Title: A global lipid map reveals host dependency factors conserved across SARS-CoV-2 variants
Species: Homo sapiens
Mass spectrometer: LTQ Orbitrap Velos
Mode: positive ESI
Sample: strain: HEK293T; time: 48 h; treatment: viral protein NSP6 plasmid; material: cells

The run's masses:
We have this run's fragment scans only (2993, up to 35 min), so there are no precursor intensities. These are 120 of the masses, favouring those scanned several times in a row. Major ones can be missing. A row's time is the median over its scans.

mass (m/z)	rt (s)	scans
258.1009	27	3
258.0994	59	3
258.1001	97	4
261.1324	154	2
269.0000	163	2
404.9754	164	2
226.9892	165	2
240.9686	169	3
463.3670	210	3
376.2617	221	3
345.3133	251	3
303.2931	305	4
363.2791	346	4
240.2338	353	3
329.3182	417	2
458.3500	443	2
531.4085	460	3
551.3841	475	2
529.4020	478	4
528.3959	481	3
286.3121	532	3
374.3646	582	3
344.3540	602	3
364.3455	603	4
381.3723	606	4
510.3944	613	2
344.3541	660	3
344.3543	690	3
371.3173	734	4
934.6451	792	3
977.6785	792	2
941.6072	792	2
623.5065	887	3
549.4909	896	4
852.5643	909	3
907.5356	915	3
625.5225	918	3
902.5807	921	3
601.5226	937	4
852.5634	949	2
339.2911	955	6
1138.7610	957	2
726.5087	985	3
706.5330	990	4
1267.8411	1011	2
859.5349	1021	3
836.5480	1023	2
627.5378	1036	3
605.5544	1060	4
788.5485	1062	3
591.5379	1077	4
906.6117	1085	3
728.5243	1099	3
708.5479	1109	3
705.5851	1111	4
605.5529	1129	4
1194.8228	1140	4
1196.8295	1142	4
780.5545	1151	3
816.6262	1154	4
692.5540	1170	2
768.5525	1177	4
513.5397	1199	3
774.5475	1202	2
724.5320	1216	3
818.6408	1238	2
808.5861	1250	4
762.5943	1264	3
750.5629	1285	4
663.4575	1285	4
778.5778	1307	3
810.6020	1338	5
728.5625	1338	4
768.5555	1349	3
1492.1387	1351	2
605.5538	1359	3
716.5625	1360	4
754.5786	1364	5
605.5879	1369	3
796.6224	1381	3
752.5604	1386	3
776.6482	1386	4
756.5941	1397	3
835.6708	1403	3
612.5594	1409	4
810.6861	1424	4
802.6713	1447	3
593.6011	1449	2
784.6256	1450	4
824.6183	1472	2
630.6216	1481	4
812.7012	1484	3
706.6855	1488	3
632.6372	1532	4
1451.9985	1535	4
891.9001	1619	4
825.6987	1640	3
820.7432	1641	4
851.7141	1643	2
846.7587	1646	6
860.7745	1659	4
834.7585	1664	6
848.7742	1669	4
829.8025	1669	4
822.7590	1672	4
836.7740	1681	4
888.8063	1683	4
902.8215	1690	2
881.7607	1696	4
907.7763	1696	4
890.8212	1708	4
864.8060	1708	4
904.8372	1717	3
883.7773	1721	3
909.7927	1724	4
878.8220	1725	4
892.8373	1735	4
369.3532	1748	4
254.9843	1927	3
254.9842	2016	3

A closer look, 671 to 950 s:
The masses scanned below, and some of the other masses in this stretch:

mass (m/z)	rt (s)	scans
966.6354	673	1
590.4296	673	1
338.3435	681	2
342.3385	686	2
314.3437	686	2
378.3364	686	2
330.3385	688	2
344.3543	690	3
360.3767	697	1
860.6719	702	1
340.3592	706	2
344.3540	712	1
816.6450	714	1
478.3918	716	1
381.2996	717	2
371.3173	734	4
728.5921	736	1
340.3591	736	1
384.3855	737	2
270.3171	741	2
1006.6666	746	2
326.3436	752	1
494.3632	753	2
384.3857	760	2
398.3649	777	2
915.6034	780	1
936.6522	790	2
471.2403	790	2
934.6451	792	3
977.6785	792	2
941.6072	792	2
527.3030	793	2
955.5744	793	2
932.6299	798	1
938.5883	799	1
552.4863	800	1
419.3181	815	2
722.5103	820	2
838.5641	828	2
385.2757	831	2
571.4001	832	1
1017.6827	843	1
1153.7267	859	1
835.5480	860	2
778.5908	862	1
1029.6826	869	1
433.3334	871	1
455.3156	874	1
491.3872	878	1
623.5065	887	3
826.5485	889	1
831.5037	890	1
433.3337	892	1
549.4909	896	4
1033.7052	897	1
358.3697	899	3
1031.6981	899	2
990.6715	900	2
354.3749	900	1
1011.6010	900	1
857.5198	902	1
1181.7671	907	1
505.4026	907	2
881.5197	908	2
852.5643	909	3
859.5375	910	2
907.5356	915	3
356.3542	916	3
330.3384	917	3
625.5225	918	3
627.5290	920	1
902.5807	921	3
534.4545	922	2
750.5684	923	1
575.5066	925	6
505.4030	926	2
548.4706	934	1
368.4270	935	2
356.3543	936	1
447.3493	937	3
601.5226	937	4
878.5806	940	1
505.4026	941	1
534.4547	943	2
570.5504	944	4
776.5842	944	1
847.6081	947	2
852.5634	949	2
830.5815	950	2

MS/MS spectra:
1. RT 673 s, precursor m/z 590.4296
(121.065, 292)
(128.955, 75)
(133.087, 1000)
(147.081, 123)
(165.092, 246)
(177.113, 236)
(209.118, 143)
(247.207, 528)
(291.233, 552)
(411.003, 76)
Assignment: [M+NH4]+ of C31H56O9; a weak lead is CCCCCCCCCc1ccc(OCCOCCOCCOCCOCCOCCOCCOCCO)cc1 or something close to it.
Fragment ions: 121.065 = C8H9O+; 147.081 = C10H11O+; 165.092 = C10H13O2+; 209.118 = C12H17O3+; 247.207 = C17H27O+; 291.233 = C19H31O2+
Chance of each structure for C31H56O9 [M+NH4]+: 0.34 CCCCCCCCCc1ccc(OCCOCCOCCOCCOCCOCCOCCOCCO)cc1; 0.04 CCC(C)CCC(CC)c1ccc(OCCOCCOCCOCCOCCOCCOCCOCCO)cc1; 0.04 CCCCCCC(C)(C)c1ccc(OCCOCCOCCOCCOCCOCCOCCOCCO)cc1; 0.03 CCCCC(CCCC)c1ccc(OCCOCCOCCOCCOCCOCCOCCOCCO)cc1; 0.55 none of these

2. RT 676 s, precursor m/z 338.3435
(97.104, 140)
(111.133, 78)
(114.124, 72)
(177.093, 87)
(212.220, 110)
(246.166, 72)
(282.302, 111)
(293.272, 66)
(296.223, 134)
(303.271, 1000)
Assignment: Best ion formula, uncertain: C22H44NO+. A better scan would help confirm this. Some main peaks are unassigned, so the spectrum may be mixed.

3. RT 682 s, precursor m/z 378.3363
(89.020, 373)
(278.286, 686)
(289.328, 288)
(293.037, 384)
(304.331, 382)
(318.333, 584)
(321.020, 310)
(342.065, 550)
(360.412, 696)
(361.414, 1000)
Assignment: Ion formula C22H45NNaO2+; adduct and structure open. This ion alone may not settle the call. Some main peaks are unassigned, so the spectrum may be mixed.

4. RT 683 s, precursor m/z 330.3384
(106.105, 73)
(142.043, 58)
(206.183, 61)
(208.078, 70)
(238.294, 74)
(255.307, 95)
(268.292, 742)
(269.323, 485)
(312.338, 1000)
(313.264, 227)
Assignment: Ion formula C20H44NO2+; adduct and structure open. Some main peaks are unassigned, so the spectrum may be mixed.

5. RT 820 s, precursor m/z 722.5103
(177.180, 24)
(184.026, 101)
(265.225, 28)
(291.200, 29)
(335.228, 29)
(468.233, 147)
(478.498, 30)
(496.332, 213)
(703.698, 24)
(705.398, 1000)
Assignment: Ion formula C37H72NO12+; adduct and structure open. A better scan would help confirm this. Some main peaks are unassigned, so the spectrum may be mixed.

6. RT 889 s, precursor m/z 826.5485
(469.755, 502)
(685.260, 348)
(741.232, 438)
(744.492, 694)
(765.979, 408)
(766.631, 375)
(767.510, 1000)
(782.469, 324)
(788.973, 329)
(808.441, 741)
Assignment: Best ion formula, uncertain: C41H81NO13P+. This ion alone may not settle the call. Some main peaks are unassigned, so the spectrum may be mixed.

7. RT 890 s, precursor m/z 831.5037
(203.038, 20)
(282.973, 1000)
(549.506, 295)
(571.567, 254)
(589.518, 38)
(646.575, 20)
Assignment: Ion formula C41H77NaO13P+; adduct and structure open. A better scan would help confirm this.

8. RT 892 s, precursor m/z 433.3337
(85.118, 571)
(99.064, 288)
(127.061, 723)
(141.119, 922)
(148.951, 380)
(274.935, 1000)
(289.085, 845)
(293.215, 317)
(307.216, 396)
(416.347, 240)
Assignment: Best ion formula, uncertain: C27H45O4+. A better scan would help confirm this. Some main peaks are unassigned, so the spectrum may be mixed.

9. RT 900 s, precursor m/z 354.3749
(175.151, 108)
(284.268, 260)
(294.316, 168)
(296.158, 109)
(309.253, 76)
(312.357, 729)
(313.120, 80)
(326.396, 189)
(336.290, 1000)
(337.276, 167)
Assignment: Best ion formula, uncertain: C23H48NO+. A better scan would help confirm this. Some main peaks are unassigned, so the spectrum may be mixed.

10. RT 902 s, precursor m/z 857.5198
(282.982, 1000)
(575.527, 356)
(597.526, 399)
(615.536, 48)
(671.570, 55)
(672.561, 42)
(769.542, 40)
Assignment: Best ion formula, uncertain: C43H79NaO13P+. A better scan would help confirm this.

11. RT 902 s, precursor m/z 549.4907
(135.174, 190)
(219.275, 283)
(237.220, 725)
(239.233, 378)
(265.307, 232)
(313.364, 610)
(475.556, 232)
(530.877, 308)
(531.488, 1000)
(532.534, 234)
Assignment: Ion formula C35H65O4+; adduct and structure open. A better scan would help confirm this. Some main peaks are unassigned, so the spectrum may be mixed.

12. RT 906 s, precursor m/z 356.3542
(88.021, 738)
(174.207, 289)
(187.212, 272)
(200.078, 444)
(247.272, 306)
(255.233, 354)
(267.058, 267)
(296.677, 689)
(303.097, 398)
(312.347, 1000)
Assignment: Ion formula C22H46NO2+; adduct and structure open. Some main peaks are unassigned, so the spectrum may be mixed.

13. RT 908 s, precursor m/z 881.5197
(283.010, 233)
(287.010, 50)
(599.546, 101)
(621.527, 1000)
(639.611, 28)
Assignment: Tentatively the lipid PI 36:4 (C45H79O13P, [M+Na]+). This ion alone may not settle the call.
Fragment ions: 283.010 = C11H7O9+

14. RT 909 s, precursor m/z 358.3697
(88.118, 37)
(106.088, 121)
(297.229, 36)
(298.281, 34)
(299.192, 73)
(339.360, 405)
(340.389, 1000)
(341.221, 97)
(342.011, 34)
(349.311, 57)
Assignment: Best ion formula, uncertain: C22H48NO2+. Some main peaks are unassigned, so the spectrum may be mixed.

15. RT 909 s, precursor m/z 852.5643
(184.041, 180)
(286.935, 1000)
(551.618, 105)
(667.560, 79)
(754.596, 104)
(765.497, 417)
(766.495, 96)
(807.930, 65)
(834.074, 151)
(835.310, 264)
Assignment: Best ion formula, uncertain: C43H83NO13P+. This ion alone may not settle the call. Some main peaks are unassigned, so the spectrum may be mixed.

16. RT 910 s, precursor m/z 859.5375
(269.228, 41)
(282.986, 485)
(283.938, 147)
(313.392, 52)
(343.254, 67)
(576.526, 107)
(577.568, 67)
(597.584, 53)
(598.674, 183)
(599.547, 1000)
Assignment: Elutes with scan 13, and together they fit one molecule, C45H79O13P, as [M+Na]+ there and [M+H]+ here. So this ion is probably C45H80O13P+.

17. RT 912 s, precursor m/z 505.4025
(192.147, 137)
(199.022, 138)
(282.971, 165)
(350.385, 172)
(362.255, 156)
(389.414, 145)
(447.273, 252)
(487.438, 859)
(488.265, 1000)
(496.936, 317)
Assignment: Best ion formula, uncertain: C30H53N2O4+. A better scan would help confirm this. Some main peaks are unassigned, so the spectrum may be mixed.

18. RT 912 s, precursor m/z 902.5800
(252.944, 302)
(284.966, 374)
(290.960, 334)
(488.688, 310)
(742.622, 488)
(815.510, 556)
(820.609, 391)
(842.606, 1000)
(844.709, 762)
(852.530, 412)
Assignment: Best ion formula, uncertain: C47H85NO13P+.

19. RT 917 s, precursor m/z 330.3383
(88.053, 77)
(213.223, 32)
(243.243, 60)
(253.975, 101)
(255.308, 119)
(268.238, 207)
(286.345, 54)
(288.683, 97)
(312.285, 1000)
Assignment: Best ion formula, uncertain: C20H44NO2+. Some main peaks are unassigned, so the spectrum may be mixed.

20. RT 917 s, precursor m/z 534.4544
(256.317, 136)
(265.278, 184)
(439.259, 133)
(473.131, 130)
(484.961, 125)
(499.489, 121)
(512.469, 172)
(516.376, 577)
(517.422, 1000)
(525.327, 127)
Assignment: Best ion formula, uncertain: C33H60NO4+. Some main peaks are unassigned, so the spectrum may be mixed.

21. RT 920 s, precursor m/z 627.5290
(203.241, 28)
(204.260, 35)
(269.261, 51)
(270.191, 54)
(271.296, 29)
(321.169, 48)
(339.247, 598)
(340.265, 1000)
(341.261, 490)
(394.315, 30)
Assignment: Best ion formula, uncertain: C41H69O4+. The selected precursor is its M+2 isotope peak.

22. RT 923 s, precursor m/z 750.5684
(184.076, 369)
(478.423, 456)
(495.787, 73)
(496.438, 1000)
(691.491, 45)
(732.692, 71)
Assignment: Likely the lipid PS O-34:0 (C40H80NO9P, [M+H]+).
Fragment ions: 184.076 = C12H10NO+; 496.438 = C30H58NO4+

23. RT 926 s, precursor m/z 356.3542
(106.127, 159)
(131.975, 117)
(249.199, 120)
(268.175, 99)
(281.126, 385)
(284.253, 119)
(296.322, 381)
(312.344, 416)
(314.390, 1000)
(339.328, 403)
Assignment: Ion formula C22H46NO2+; adduct and structure open. Some main peaks are unassigned, so the spectrum may be mixed.

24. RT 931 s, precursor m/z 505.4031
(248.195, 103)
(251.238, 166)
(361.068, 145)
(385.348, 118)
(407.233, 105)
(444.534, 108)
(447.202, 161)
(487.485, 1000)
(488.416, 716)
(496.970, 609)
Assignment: Best ion formula, uncertain: C30H53N2O4+. A better scan would help confirm this. Some main peaks are unassigned, so the spectrum may be mixed.

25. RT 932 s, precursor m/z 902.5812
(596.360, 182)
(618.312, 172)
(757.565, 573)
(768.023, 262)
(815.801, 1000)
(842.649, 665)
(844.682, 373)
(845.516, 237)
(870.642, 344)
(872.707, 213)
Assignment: Best ion formula, uncertain: C47H85NO13P+. A better scan would help confirm this. Some main peaks are unassigned, so the spectrum may be mixed.

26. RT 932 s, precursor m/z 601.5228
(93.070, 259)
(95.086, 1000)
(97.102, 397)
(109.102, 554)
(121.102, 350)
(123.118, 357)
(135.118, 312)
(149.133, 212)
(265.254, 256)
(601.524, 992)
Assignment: C39H69O4+; most likely C39H70O5 as [M+H-H2O]+. No structure assigned.
Fragment ions: 93.070 = C7H9+; 95.086 = C7H11+; 97.102 = C7H13+; 109.102 = C8H13+; 121.102 = C9H13+; 123.118 = C9H15+; 135.118 = C10H15+; 149.133 = C11H17+; 265.254 = C18H33O+; 601.524 = C39H69O4+ precursor

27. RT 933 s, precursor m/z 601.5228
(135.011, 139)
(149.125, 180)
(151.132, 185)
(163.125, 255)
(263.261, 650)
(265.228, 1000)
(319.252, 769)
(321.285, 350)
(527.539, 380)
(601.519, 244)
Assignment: Best ion formula, uncertain: C39H69O4+. A better scan would help confirm this. Some main peaks are unassigned, so the spectrum may be mixed.

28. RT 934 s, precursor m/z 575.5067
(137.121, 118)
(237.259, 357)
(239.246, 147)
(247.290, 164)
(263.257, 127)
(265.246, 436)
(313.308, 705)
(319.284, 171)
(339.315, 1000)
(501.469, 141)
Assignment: Best ion formula, uncertain: C37H67O4+. A better scan would help confirm this. Some main peaks are unassigned, so the spectrum may be mixed.

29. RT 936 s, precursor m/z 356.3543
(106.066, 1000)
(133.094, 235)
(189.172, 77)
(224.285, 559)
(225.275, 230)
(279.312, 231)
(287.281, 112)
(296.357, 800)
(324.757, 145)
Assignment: Ion formula C22H46NO2+; adduct and structure open.

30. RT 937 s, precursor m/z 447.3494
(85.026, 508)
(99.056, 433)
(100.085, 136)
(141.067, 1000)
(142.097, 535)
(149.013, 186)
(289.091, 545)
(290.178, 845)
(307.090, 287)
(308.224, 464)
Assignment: Best ion formula, uncertain: C28H47O4+. A better scan would help confirm this. Some main peaks are unassigned, so the spectrum may be mixed.

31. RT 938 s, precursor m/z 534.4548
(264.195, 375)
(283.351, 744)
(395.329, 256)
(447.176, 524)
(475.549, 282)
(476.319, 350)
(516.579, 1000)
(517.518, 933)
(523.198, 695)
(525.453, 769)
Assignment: Best ion formula, uncertain: C33H60NO4+. A better scan would help confirm this. Some main peaks are unassigned, so the spectrum may be mixed.

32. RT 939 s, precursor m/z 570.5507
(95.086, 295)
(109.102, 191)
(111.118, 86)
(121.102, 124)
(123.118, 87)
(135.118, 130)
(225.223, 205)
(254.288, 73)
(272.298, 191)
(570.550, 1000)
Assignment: Fragments with one fitting formula: 135.118 C10H15+, 123.118 C9H15+, 121.102 C9H13+, 111.118 C8H15+, 109.102 C8H13+, 95.086 C7H11+. No formula scored well. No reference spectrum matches.

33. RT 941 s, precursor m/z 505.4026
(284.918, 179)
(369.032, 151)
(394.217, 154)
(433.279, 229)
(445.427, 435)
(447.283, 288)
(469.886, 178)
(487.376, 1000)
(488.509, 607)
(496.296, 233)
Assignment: Best ion formula, uncertain: C30H53N2O4+. A better scan would help confirm this. Some main peaks are unassigned, so the spectrum may be mixed.

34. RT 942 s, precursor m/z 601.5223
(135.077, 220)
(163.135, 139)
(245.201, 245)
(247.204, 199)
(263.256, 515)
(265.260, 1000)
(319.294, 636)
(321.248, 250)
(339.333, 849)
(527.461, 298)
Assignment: Best ion formula, uncertain: C39H69O4+. A better scan would help confirm this. Some main peaks are unassigned, so the spectrum may be mixed.

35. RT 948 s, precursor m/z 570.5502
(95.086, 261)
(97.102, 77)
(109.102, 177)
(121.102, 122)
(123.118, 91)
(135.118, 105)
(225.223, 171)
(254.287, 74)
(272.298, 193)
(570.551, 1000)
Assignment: Fragments with one fitting formula: 135.118 C10H15+, 123.118 C9H15+, 121.102 C9H13+, 109.102 C8H13+, 97.102 C7H13+, 95.086 C7H11+. No formula scored well. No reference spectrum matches.

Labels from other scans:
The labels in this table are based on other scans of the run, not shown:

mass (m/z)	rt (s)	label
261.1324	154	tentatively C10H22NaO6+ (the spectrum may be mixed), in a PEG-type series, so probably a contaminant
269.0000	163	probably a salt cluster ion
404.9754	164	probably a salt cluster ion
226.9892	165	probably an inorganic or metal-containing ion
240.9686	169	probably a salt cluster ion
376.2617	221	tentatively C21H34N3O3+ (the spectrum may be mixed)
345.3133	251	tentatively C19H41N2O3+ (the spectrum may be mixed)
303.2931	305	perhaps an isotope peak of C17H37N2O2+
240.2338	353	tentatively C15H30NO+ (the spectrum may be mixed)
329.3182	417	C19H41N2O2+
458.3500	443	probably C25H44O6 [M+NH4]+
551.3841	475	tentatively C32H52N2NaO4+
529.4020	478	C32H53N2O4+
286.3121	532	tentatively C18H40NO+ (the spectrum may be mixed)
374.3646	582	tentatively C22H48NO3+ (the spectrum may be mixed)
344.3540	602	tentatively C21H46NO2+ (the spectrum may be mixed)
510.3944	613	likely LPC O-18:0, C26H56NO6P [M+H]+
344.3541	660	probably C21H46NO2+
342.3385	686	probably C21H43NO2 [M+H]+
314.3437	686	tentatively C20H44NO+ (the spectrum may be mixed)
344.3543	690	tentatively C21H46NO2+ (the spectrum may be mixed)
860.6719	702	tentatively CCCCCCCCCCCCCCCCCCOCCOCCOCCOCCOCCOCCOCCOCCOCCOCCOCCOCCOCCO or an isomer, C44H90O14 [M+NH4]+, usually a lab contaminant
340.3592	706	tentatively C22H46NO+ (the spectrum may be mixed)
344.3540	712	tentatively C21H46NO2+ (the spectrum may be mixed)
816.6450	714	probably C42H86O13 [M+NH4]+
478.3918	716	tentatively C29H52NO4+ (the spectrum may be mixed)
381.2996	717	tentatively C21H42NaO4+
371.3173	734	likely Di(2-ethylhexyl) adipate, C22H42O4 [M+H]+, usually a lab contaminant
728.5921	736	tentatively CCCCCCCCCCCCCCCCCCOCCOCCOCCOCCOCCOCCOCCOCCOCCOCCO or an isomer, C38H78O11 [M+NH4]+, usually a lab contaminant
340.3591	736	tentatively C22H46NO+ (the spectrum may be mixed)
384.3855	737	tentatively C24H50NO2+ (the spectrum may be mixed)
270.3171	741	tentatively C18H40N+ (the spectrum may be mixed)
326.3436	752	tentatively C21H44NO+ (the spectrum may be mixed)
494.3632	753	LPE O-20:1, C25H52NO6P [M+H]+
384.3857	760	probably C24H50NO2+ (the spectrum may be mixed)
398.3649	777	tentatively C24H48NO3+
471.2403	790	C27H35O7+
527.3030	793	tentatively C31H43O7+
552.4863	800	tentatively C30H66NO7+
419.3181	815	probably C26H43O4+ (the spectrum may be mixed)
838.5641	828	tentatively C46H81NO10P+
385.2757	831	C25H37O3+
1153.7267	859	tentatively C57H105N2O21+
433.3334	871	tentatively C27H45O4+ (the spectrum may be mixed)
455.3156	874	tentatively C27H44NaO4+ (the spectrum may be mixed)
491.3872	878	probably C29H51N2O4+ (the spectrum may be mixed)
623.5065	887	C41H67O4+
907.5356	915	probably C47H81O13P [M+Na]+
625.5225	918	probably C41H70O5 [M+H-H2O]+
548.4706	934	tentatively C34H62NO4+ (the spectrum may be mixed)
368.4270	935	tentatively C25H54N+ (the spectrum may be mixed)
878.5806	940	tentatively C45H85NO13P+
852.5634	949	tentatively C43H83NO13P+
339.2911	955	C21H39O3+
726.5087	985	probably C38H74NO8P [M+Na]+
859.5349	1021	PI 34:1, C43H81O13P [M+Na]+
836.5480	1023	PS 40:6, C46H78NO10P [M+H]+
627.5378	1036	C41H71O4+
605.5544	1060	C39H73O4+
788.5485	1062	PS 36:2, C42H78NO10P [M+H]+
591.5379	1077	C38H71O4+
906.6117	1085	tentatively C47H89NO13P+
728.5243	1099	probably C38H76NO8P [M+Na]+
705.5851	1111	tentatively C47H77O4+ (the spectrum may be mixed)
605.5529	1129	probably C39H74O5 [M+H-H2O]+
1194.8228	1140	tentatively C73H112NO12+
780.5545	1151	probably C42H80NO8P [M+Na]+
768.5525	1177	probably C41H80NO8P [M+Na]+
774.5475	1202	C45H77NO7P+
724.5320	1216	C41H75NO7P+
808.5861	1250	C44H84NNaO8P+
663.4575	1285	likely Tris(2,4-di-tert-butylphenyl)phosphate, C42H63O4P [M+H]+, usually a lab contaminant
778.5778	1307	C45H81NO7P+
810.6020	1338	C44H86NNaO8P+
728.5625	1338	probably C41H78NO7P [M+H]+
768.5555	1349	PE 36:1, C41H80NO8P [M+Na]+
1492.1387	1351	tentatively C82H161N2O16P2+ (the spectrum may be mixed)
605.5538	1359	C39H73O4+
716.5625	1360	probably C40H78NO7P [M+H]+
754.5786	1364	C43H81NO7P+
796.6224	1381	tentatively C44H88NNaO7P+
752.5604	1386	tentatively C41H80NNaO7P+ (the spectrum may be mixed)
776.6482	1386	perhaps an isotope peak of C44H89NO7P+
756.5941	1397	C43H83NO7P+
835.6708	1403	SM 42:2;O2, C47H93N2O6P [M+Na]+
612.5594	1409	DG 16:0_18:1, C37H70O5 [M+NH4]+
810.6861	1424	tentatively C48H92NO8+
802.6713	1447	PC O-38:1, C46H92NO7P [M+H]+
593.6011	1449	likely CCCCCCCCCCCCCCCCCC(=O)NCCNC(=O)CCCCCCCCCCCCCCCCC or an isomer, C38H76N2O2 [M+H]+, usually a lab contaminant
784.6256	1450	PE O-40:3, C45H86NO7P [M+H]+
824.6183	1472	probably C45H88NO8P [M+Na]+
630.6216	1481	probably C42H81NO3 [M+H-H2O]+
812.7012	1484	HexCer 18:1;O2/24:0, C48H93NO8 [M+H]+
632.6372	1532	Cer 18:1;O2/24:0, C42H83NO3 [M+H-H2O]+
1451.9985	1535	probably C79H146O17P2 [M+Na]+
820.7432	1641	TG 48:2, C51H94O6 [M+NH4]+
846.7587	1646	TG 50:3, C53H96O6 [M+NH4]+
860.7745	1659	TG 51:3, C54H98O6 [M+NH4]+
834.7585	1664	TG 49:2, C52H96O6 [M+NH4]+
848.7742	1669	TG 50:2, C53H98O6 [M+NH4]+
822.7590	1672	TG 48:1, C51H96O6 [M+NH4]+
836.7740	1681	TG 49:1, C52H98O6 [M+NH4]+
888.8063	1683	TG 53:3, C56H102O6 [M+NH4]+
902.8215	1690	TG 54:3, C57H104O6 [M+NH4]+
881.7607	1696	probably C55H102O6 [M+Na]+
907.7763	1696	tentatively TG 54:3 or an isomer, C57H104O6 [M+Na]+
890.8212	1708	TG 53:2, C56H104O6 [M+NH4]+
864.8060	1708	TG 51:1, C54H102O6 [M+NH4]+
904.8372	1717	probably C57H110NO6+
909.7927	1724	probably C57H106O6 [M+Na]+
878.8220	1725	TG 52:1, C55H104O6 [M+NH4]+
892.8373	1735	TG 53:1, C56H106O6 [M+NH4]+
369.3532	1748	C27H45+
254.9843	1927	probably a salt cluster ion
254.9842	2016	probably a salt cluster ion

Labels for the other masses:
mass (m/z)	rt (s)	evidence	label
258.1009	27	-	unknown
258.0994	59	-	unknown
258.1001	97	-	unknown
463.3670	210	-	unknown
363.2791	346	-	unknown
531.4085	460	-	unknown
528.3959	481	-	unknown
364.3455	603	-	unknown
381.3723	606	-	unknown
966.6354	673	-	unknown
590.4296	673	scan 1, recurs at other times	tentatively CCCCCCCCCc1ccc(OCCOCCOCCOCCOCCOCCOCCOCCO)cc1 or an isomer, C31H56O9 [M+NH4]+, usually a lab contaminant (perhaps background, or a peak's tail)
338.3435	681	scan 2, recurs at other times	tentatively C22H44NO+ (the spectrum may be mixed) (perhaps background, or a peak's tail)
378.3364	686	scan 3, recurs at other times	probably C22H45NNaO2+ (the spectrum may be mixed) (perhaps background, or a peak's tail)
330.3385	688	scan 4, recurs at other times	probably C20H44NO2+ (the spectrum may be mixed) (perhaps background, or a peak's tail)
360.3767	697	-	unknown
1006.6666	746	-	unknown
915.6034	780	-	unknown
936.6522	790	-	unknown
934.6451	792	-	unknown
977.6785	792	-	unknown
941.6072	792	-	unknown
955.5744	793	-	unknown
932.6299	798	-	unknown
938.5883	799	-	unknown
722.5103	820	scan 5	probably C37H72NO12+ (the spectrum may be mixed)
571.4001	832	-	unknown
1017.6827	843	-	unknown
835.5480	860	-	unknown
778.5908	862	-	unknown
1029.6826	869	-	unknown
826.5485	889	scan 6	tentatively C41H81NO13P+ (the spectrum may be mixed)
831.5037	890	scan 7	probably C41H77NaO13P+
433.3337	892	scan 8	tentatively C27H45O4+ (the spectrum may be mixed)
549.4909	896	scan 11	probably C35H65O4+ (the spectrum may be mixed)
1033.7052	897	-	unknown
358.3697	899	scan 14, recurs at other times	tentatively C22H48NO2+ (the spectrum may be mixed) (perhaps background, or a peak's tail)
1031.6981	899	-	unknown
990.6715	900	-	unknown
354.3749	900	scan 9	tentatively C23H48NO+ (the spectrum may be mixed)
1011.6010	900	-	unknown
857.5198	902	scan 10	tentatively C43H79NaO13P+
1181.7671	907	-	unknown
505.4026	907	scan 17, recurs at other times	tentatively C30H53N2O4+ (the spectrum may be mixed) (perhaps background, or a peak's tail)
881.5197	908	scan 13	tentatively PI 36:4, C45H79O13P [M+Na]+
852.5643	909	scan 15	tentatively C43H83NO13P+ (the spectrum may be mixed)
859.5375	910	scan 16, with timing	probably [M+H]+ of the molecule that gives 881.5197 (tentatively PI 36:4)
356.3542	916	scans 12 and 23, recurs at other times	probably C22H46NO2+ (the spectrum may be mixed) (perhaps background, or a peak's tail)
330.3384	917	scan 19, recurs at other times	tentatively C20H44NO2+ (the spectrum may be mixed) (perhaps background, or a peak's tail)
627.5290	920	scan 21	perhaps an isotope peak of C41H69O4+
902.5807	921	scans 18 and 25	tentatively C47H85NO13P+
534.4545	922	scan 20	tentatively C33H60NO4+ (the spectrum may be mixed)
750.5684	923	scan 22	likely PS O-34:0, C40H80NO9P [M+H]+
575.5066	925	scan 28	tentatively C37H67O4+ (the spectrum may be mixed)
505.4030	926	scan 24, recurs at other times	tentatively C30H53N2O4+ (the spectrum may be mixed) (perhaps background, or a peak's tail)
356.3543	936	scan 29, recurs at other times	probably C22H46NO2+ (perhaps background, or a peak's tail)
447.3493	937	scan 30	tentatively C28H47O4+ (the spectrum may be mixed)
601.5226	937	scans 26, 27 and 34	probably C39H70O5 [M+H-H2O]+
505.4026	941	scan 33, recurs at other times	tentatively C30H53N2O4+ (the spectrum may be mixed) (perhaps background, or a peak's tail)
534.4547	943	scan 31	tentatively C33H60NO4+ (the spectrum may be mixed)
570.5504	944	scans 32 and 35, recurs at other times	unknown (perhaps background, or a peak's tail)
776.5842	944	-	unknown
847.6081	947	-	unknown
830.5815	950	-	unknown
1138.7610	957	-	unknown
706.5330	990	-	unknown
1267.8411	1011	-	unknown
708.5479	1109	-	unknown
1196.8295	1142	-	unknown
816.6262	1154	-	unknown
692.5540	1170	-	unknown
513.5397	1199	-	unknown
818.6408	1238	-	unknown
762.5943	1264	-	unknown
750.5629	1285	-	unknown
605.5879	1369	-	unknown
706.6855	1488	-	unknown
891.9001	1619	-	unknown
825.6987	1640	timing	probably [M+Na]+ of the molecule that gives 820.7432 (TG 48:2)
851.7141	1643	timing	probably [M+Na]+ of the molecule that gives 846.7587 (TG 50:3)
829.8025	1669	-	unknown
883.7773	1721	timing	probably [M+Na]+ of the molecule that gives 878.8220 (TG 52:1)

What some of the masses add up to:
- At 908 s, 2 masses probably come from one molecule, tentatively PI 36:4 (C45H79O13P): 881.5197 [M+Na]+ and 859.5375 [M+H]+.
- At 1641 s, 2 masses probably come from one molecule, TG 48:2 (C51H94O6): 820.7432 [M+NH4]+ and 825.6987 [M+Na]+.
- At 1646 s, 2 masses probably come from one molecule, TG 50:3 (C53H96O6): 846.7587 [M+NH4]+ and 851.7141 [M+Na]+.
- At 1725 s, 2 masses probably come from one molecule, TG 52:1 (C55H104O6): 878.8220 [M+NH4]+ and 883.7773 [M+Na]+.